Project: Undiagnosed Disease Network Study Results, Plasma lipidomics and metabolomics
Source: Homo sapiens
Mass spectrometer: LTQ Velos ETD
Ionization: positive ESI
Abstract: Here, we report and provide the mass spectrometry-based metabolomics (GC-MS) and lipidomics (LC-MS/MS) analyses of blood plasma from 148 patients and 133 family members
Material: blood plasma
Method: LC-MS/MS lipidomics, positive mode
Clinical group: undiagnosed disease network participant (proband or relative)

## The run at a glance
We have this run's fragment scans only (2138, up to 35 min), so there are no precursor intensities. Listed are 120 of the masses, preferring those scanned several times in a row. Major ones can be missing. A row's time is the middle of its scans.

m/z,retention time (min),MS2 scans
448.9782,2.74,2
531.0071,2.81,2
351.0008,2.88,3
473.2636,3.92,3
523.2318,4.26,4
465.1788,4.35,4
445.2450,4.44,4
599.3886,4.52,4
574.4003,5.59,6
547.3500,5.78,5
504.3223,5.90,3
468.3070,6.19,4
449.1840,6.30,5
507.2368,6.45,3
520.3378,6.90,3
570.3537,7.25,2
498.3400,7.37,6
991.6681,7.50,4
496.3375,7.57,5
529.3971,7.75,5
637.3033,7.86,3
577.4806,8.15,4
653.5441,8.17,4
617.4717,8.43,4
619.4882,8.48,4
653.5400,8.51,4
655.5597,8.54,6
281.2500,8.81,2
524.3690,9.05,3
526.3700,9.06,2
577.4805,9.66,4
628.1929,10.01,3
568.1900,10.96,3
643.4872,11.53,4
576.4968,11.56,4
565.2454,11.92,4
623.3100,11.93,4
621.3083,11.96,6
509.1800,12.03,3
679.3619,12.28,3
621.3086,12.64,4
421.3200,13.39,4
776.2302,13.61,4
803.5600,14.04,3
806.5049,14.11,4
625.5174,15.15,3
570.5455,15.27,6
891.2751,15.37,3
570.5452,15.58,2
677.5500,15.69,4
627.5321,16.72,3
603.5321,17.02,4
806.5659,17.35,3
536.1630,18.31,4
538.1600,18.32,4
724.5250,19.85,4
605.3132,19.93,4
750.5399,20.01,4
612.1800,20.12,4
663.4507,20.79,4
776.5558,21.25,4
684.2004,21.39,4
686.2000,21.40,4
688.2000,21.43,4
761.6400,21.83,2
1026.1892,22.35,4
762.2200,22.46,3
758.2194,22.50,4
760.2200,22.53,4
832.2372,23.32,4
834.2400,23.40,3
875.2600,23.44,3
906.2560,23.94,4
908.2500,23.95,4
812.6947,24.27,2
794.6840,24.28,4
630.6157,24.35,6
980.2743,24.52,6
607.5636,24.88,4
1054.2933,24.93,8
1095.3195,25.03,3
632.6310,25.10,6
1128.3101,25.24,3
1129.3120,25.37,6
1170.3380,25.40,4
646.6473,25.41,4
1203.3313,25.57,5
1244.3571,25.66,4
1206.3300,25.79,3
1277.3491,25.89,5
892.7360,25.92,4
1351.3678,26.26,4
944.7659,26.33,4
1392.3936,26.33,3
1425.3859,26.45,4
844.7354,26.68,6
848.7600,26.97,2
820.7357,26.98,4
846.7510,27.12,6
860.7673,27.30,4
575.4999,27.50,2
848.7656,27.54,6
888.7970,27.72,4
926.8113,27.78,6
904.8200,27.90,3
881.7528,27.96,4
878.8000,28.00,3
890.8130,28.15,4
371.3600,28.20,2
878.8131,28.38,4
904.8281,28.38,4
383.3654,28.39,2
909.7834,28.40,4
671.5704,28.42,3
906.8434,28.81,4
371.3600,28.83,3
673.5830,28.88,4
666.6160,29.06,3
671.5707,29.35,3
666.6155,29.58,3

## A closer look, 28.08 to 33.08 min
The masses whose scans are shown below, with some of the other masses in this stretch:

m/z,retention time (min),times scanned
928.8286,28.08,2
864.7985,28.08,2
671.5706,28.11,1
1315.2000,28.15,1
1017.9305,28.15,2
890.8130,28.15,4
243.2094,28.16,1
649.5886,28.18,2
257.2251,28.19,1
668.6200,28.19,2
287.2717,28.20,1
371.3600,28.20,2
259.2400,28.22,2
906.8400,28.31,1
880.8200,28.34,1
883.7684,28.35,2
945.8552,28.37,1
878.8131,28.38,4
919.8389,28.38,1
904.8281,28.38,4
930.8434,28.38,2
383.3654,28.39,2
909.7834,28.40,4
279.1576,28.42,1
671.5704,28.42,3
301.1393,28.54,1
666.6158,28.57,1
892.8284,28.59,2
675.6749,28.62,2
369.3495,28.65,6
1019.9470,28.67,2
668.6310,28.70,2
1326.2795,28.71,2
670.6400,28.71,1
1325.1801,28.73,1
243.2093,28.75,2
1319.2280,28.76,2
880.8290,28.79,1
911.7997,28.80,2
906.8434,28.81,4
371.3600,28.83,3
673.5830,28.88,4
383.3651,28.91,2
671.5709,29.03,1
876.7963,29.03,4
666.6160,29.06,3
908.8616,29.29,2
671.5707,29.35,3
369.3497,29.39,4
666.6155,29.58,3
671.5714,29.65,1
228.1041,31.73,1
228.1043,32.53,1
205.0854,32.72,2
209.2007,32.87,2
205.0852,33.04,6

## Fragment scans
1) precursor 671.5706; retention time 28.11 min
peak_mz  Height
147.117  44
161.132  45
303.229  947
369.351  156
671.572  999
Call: Tentatively the lipid CE 18:2 (C45H76O2, [M+Na]+).
Assigned peaks:
  147.117: C11H15+
  161.132: C12H17+
  303.229: C18H32NaO2+
  369.351: C27H45+
  671.572: C45H76NaO2+ precursor

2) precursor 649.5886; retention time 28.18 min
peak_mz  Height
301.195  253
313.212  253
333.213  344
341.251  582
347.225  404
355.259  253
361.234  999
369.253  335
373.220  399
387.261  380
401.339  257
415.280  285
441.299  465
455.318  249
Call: Appears at about the same time as scan 1, and the two masses fit one molecule, C45H76O2, as [M+Na]+ there and [M+H]+ here. So this ion is probably C45H77O2+.

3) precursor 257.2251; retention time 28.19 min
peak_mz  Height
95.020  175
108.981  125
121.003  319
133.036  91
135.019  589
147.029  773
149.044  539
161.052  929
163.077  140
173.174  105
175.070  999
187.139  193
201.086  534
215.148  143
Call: The ion is C19H29+. This scan alone may not settle the call. Much of the strong signal is not assigned to this ion.

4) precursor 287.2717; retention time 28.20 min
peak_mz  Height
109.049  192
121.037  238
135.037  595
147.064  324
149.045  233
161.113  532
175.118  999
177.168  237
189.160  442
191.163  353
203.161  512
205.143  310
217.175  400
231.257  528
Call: The ion is C21H35+. This scan alone may not settle the call. Much of the strong signal is not assigned to this ion.

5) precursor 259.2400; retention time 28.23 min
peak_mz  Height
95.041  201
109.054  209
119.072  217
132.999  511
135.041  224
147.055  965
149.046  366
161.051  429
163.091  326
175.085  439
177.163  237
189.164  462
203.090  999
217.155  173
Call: The ion is C19H31+. This scan alone may not settle the call. Much of the strong signal is not assigned to this ion.

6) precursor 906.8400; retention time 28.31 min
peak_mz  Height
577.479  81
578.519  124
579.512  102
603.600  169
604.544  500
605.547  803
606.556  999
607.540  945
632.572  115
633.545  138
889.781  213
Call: No confident formula. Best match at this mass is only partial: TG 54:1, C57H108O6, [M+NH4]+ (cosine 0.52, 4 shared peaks).

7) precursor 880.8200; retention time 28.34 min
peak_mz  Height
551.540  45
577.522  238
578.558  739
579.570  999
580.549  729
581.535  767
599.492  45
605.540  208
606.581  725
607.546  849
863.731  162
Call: Best ion formula, uncertain: C55H108NO6+. What was isolated is the M+2 isotope of that ion.

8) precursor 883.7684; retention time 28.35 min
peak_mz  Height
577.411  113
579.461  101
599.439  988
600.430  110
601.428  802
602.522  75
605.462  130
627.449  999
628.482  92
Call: The ion is C55H104NaO6+. This scan alone may not settle the call. Much of the strong signal is not assigned to this ion.

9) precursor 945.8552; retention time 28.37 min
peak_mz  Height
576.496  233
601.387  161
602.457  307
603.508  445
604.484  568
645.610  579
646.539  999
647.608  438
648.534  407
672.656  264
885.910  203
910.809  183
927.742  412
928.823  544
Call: Best ion formula, uncertain: C59H113N2O6+. Another ion of the same compound would help confirm this.
Assigned peaks:
  576.496: C36H66NO4+
  603.508: C37H67N2O4+
  645.610: C38H81N2O5+
  646.539: C40H72NO5+
  647.608: C41H79N2O3+
  648.534: C40H72O6+•

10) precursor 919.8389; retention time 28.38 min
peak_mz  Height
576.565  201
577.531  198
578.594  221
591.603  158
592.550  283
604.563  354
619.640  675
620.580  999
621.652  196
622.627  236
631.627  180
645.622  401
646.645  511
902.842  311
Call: Best ion formula, uncertain: C57H111N2O6+. Another ion of the same compound would help confirm this.
Assigned peaks:
  577.531: C36H69N2O3+
  591.603: C40H79O2+
  604.563: C39H74NO3+
  619.640: C42H83O2+
  621.652: C42H85O2+
  646.645: C43H84NO2+
  902.842: C57H110N2O5+•

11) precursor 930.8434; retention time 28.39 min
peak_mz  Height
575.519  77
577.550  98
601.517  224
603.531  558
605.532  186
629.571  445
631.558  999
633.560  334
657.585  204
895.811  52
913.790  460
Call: The ion is C59H112NO6+.

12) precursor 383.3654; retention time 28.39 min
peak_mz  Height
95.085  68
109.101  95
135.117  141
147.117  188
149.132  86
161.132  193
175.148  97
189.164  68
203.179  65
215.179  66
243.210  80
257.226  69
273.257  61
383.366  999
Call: The ion is C28H47+. Likely class: Steroids and steroid derivatives.
Assigned peaks:
  95.085: C7H11+
  109.101: C8H13+
  135.117: C10H15+
  147.117: C11H15+
  149.132: C11H17+
  161.132: C12H17+
  175.148: C13H19+
  189.164: C14H21+ (C14H26 lost)
  203.179: C15H23+ (C13H24 lost)
  215.179: C16H23+ (C12H24 lost)
  243.210: C18H27+ (C10H20 lost)
  257.226: C19H29+ (C9H18 lost)
  273.257: C20H33+ (C8H14 lost)
  383.366: C28H47+ precursor

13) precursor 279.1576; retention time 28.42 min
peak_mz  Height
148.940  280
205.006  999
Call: Best ion formula, uncertain: C16H23O4+. Much of the strong signal is not assigned to this ion.

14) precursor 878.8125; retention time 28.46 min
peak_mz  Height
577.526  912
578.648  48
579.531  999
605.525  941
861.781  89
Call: The ion is C55H108NO6+. This scan alone may not settle the call.

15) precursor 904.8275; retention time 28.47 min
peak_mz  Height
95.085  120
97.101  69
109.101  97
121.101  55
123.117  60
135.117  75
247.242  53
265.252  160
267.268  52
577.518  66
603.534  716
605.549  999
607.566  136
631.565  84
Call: triacylglycerol; TG 54:2; C57H106O6; [M+NH4]+.
Assigned peaks:
  95.085: C7H11+
  97.101: C7H13+
  109.101: C8H13+
  121.101: C9H13+
  123.117: C9H15+
  135.117: C10H15+
  247.242: C18H31+
  265.252: C18H33O+
  267.268: C18H35O+
  577.518: C37H69O4+
  603.534: C39H71O4+
  605.549: C39H73O4+
  607.566: C39H75O4+
  631.565: C41H75O4+

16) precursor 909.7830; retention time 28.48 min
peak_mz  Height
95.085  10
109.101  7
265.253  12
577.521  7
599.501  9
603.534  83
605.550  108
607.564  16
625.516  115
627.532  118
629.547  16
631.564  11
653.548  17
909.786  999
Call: Comes out with scan 15, and together they fit one molecule, C57H106O6, as [M+NH4]+ there and [M+Na]+ here. That would make the ion C57H106NaO6+.
Assigned peaks:
  95.085: C7H11+
  109.101: C8H13+
  265.253: C18H33O+
  577.521: C37H69O4+
  625.516: C39H70NaO4+
  653.548: C41H74NaO4+
  909.786: C57H106NaO6+ precursor

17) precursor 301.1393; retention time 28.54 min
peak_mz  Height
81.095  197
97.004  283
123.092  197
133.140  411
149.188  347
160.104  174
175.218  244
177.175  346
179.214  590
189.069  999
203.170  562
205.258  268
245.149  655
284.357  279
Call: Best ion formula, uncertain: C16H22NaO4+.

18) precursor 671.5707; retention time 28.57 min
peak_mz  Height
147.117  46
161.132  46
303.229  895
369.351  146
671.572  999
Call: Tentatively the lipid CE 18:2 (C45H76O2, [M+Na]+).
Assigned peaks:
  147.117: C11H15+
  161.132: C12H17+
  303.229: C18H32NaO2+
  369.351: C27H45+
  671.572: C45H76NaO2+ precursor

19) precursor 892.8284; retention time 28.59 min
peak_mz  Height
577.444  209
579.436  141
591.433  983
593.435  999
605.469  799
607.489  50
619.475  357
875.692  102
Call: The ion is C56H110NO6+. This scan alone may not settle the call. Much of the strong signal is not assigned to this ion.

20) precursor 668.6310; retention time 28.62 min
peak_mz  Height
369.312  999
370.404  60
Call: Tentatively the lipid CE 18:1 (C45H78O2, [M+NH4]+). This scan alone may not settle the call.
Assigned peaks:
  369.312: C26H41O+
  370.404: C24H52NO+

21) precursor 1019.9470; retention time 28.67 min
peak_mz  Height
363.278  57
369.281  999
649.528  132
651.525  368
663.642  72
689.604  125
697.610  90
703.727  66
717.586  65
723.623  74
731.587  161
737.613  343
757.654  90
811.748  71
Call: Best ion formula, uncertain: C72H123O2+. This scan alone may not settle the call.

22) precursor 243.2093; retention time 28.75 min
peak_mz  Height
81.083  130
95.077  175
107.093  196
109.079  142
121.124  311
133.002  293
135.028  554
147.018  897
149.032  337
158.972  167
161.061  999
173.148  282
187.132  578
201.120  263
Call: The ion is C18H27+. This scan alone may not settle the call. Much of the strong signal is not assigned to this ion.

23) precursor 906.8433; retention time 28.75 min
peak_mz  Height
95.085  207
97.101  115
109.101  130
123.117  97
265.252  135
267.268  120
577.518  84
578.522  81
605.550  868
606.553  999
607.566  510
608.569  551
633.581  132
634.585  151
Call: Lipid: TG 54:1 (C57H108O6, [M+NH4]+).
Assigned peaks:
  95.085: C7H11+
  97.101: C7H13+
  109.101: C8H13+
  123.117: C9H15+
  265.252: C18H33O+
  267.268: C18H35O+
  577.518: C37H69O4+
  605.550: C39H73O4+
  607.566: C39H75O4+
  633.581: C41H77O4+

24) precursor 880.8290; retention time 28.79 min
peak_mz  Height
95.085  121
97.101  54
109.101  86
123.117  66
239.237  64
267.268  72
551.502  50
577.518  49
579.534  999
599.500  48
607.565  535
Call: Level 3: TG 52:0 | C55H106O6 | [M+NH4]+.
Assigned peaks:
  95.085: C7H11+
  97.101: C7H13+
  109.101: C8H13+
  123.117: C9H15+
  239.237: C16H31O+
  267.268: C18H35O+
  551.502: C35H67O4+
  579.534: C37H71O4+
  607.565: C39H75O4+

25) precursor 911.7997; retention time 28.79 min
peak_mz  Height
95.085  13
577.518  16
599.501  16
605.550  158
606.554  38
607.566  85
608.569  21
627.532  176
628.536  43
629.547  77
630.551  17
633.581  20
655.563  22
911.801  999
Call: Elutes with scan 23, and together they fit one molecule, C57H108O6, as [M+NH4]+ there and [M+Na]+ here. That would make the ion C57H108NaO6+.
Assigned peaks:
  95.085: C7H11+
  599.501: C37H68NaO4+
  627.532: C39H72NaO4+
  655.563: C41H76NaO4+
  911.801: C57H108NaO6+ precursor

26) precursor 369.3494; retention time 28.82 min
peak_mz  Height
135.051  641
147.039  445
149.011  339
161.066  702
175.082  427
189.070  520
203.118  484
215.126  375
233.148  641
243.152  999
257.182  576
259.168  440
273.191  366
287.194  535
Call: Best ion formula, uncertain: C27H45+. This scan alone may not settle the call. Much of the strong signal is not assigned to this ion.

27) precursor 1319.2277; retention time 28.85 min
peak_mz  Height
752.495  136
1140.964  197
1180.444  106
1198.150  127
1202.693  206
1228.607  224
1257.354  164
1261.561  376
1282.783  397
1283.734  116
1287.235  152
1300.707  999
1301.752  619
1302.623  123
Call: Best ion formula, uncertain: C90H160NO4+. Another ion of the same compound would help confirm this.

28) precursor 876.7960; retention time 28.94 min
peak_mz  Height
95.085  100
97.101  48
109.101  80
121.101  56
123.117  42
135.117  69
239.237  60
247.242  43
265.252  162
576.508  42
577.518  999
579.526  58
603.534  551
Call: [M+NH4]+ of TG 52:2, C55H102O6 (rule-based lipid annotation). Sum composition; the individual chains are not resolved.
Assigned peaks:
  95.085: C7H11+
  97.101: C7H13+
  109.101: C8H13+
  121.101: C9H13+
  123.117: C9H15+
  135.117: C10H15+
  239.237: C16H31O+
  247.242: C18H31+
  265.252: C18H33O+
  577.518: C37H69O4+
  603.534: C39H71O4+

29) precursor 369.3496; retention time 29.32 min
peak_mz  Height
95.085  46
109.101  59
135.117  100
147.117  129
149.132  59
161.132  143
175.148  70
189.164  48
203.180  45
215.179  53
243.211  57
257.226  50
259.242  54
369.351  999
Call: The ion is C27H45+. Likely class: Steroids and steroid derivatives.
Assigned peaks:
  95.085: C7H11+
  109.101: C8H13+
  135.117: C10H15+
  147.117: C11H15+
  149.132: C11H17+
  161.132: C12H17+
  175.148: C13H19+ (C14H26 lost)
  189.164: C14H21+ (C13H24 lost)
  203.180: C15H23+ (C12H22 lost)
  215.179: C16H23+ (C11H22 lost)
  243.211: C18H27+ (C9H18 lost)
  257.226: C19H29+ (C8H16 lost)
  259.242: C19H31+ (C8H14 lost)
  369.351: C27H45+ precursor

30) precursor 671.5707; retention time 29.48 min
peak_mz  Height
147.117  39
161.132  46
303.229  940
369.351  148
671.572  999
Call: Tentative: CE 18:2 (C45H76O2, [M+Na]+). Class: cholesteryl ester.
Assigned peaks:
  161.132: C12H17+
  303.229: C18H32NaO2+
  369.351: C27H45+
  671.572: C45H76NaO2+ precursor

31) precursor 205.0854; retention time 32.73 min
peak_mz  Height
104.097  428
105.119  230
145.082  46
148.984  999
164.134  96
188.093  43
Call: Best ion formula, uncertain: C12H13O3+. This scan alone may not settle the call. Much of the strong signal is not assigned to this ion.

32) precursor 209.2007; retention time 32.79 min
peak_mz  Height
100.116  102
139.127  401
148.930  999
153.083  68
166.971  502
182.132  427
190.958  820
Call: Likely siloxane background ion. This scan alone may not settle the call.

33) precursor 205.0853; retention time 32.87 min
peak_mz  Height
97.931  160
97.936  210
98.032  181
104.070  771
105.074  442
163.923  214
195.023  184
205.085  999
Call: Best ion formula, uncertain: C12H13O3+. This scan alone may not settle the call.

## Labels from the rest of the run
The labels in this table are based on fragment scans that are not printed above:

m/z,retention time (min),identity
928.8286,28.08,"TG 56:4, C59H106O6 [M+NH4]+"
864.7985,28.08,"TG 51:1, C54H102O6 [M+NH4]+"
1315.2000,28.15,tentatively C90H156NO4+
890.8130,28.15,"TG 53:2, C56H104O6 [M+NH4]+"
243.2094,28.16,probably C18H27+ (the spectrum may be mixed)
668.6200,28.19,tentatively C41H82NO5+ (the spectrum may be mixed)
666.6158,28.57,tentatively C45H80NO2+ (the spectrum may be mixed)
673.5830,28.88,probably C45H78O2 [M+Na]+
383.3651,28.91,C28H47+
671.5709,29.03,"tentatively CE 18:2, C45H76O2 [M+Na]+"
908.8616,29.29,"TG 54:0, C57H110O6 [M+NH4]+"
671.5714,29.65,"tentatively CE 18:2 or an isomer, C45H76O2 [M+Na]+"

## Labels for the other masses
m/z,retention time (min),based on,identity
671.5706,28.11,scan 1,"tentatively CE 18:2, C45H76O2 [M+Na]+"
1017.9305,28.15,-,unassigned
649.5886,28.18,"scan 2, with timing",probably [M+H]+ of the molecule that gives 671.5706 (tentatively CE 18:2)
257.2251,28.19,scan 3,probably C19H29+ (the spectrum may be mixed)
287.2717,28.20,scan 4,probably C21H35+ (the spectrum may be mixed)
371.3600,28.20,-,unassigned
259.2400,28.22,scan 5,probably C19H31+ (the spectrum may be mixed)
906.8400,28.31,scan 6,unassigned
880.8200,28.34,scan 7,perhaps an isotope peak of C55H108NO6+
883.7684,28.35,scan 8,probably C55H104NaO6+ (the spectrum may be mixed)
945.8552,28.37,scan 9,tentatively C59H113N2O6+
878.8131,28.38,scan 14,probably C55H108NO6+
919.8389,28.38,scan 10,tentatively C57H111N2O6+
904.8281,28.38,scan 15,"TG 54:2, C57H106O6 [M+NH4]+"
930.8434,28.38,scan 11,probably C59H112NO6+
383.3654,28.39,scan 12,C28H47+
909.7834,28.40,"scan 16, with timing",probably [M+Na]+ of the molecule that gives 904.8281 (TG 54:2)
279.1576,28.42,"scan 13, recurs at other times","tentatively C16H23O4+ (the spectrum may be mixed) (perhaps background, or a peak's tail)"
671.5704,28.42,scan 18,"tentatively CE 18:2, C45H76O2 [M+Na]+"
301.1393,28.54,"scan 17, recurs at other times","tentatively C16H22NaO4+ (perhaps background, or a peak's tail)"
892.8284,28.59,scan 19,probably C56H110NO6+ (the spectrum may be mixed)
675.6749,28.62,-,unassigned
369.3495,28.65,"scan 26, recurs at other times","tentatively C27H45+ (the spectrum may be mixed) (perhaps background, or a peak's tail)"
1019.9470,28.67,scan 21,tentatively C72H123O2+
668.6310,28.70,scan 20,"tentatively CE 18:1, C45H78O2 [M+NH4]+"
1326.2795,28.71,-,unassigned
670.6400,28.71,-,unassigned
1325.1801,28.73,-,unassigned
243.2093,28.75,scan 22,probably C18H27+ (the spectrum may be mixed)
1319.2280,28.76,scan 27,tentatively C90H160NO4+
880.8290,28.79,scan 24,"TG 52:0, C55H106O6 [M+NH4]+"
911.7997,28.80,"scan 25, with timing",probably [M+Na]+ of the molecule that gives 906.8434 (TG 54:1)
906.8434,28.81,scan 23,"TG 54:1, C57H108O6 [M+NH4]+"
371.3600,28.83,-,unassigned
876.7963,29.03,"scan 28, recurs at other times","TG 52:2, C55H102O6 [M+NH4]+ (perhaps background, or a peak's tail)"
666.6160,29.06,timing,probably [M+NH4]+ of the molecule that gives 671.5709 (tentatively CE 18:2)
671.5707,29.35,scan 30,"tentatively CE 18:2 or an isomer, C45H76O2 [M+Na]+"
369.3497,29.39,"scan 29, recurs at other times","C27H45+ (perhaps background, or a peak's tail)"
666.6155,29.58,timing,probably [M+NH4]+ of the molecule that gives 671.5714 (tentatively CE 18:2 or an isomer)
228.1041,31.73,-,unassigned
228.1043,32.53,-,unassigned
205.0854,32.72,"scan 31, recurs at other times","tentatively C12H13O3+ (the spectrum may be mixed) (perhaps background, or a peak's tail)"
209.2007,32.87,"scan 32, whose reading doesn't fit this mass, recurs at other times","unassigned (perhaps background, or a peak's tail)"
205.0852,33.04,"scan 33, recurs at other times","tentatively C12H13O3+ (perhaps background, or a peak's tail)"

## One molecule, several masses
- At 28.11 min, 2 masses probably come from one molecule, tentatively CE 18:2 (C45H76O2): 671.5706 [M+Na]+ and 649.5886 [M+H]+.
- At 28.38 min, 2 masses probably come from one molecule, TG 54:2 (C57H106O6): 904.8281 [M+NH4]+ and 909.7834 [M+Na]+.
- At 28.81 min, 2 masses probably come from one molecule, TG 54:1 (C57H108O6): 906.8434 [M+NH4]+ and 911.7997 [M+Na]+.
- At 29.03 min, 2 masses probably come from one molecule, tentatively CE 18:2 (C45H76O2): 671.5709 [M+Na]+ and 666.6160 [M+NH4]+.
- At 29.65 min, 2 masses probably come from one molecule, tentatively CE 18:2 or an isomer (C45H76O2): 671.5714 [M+Na]+ and 666.6155 [M+NH4]+.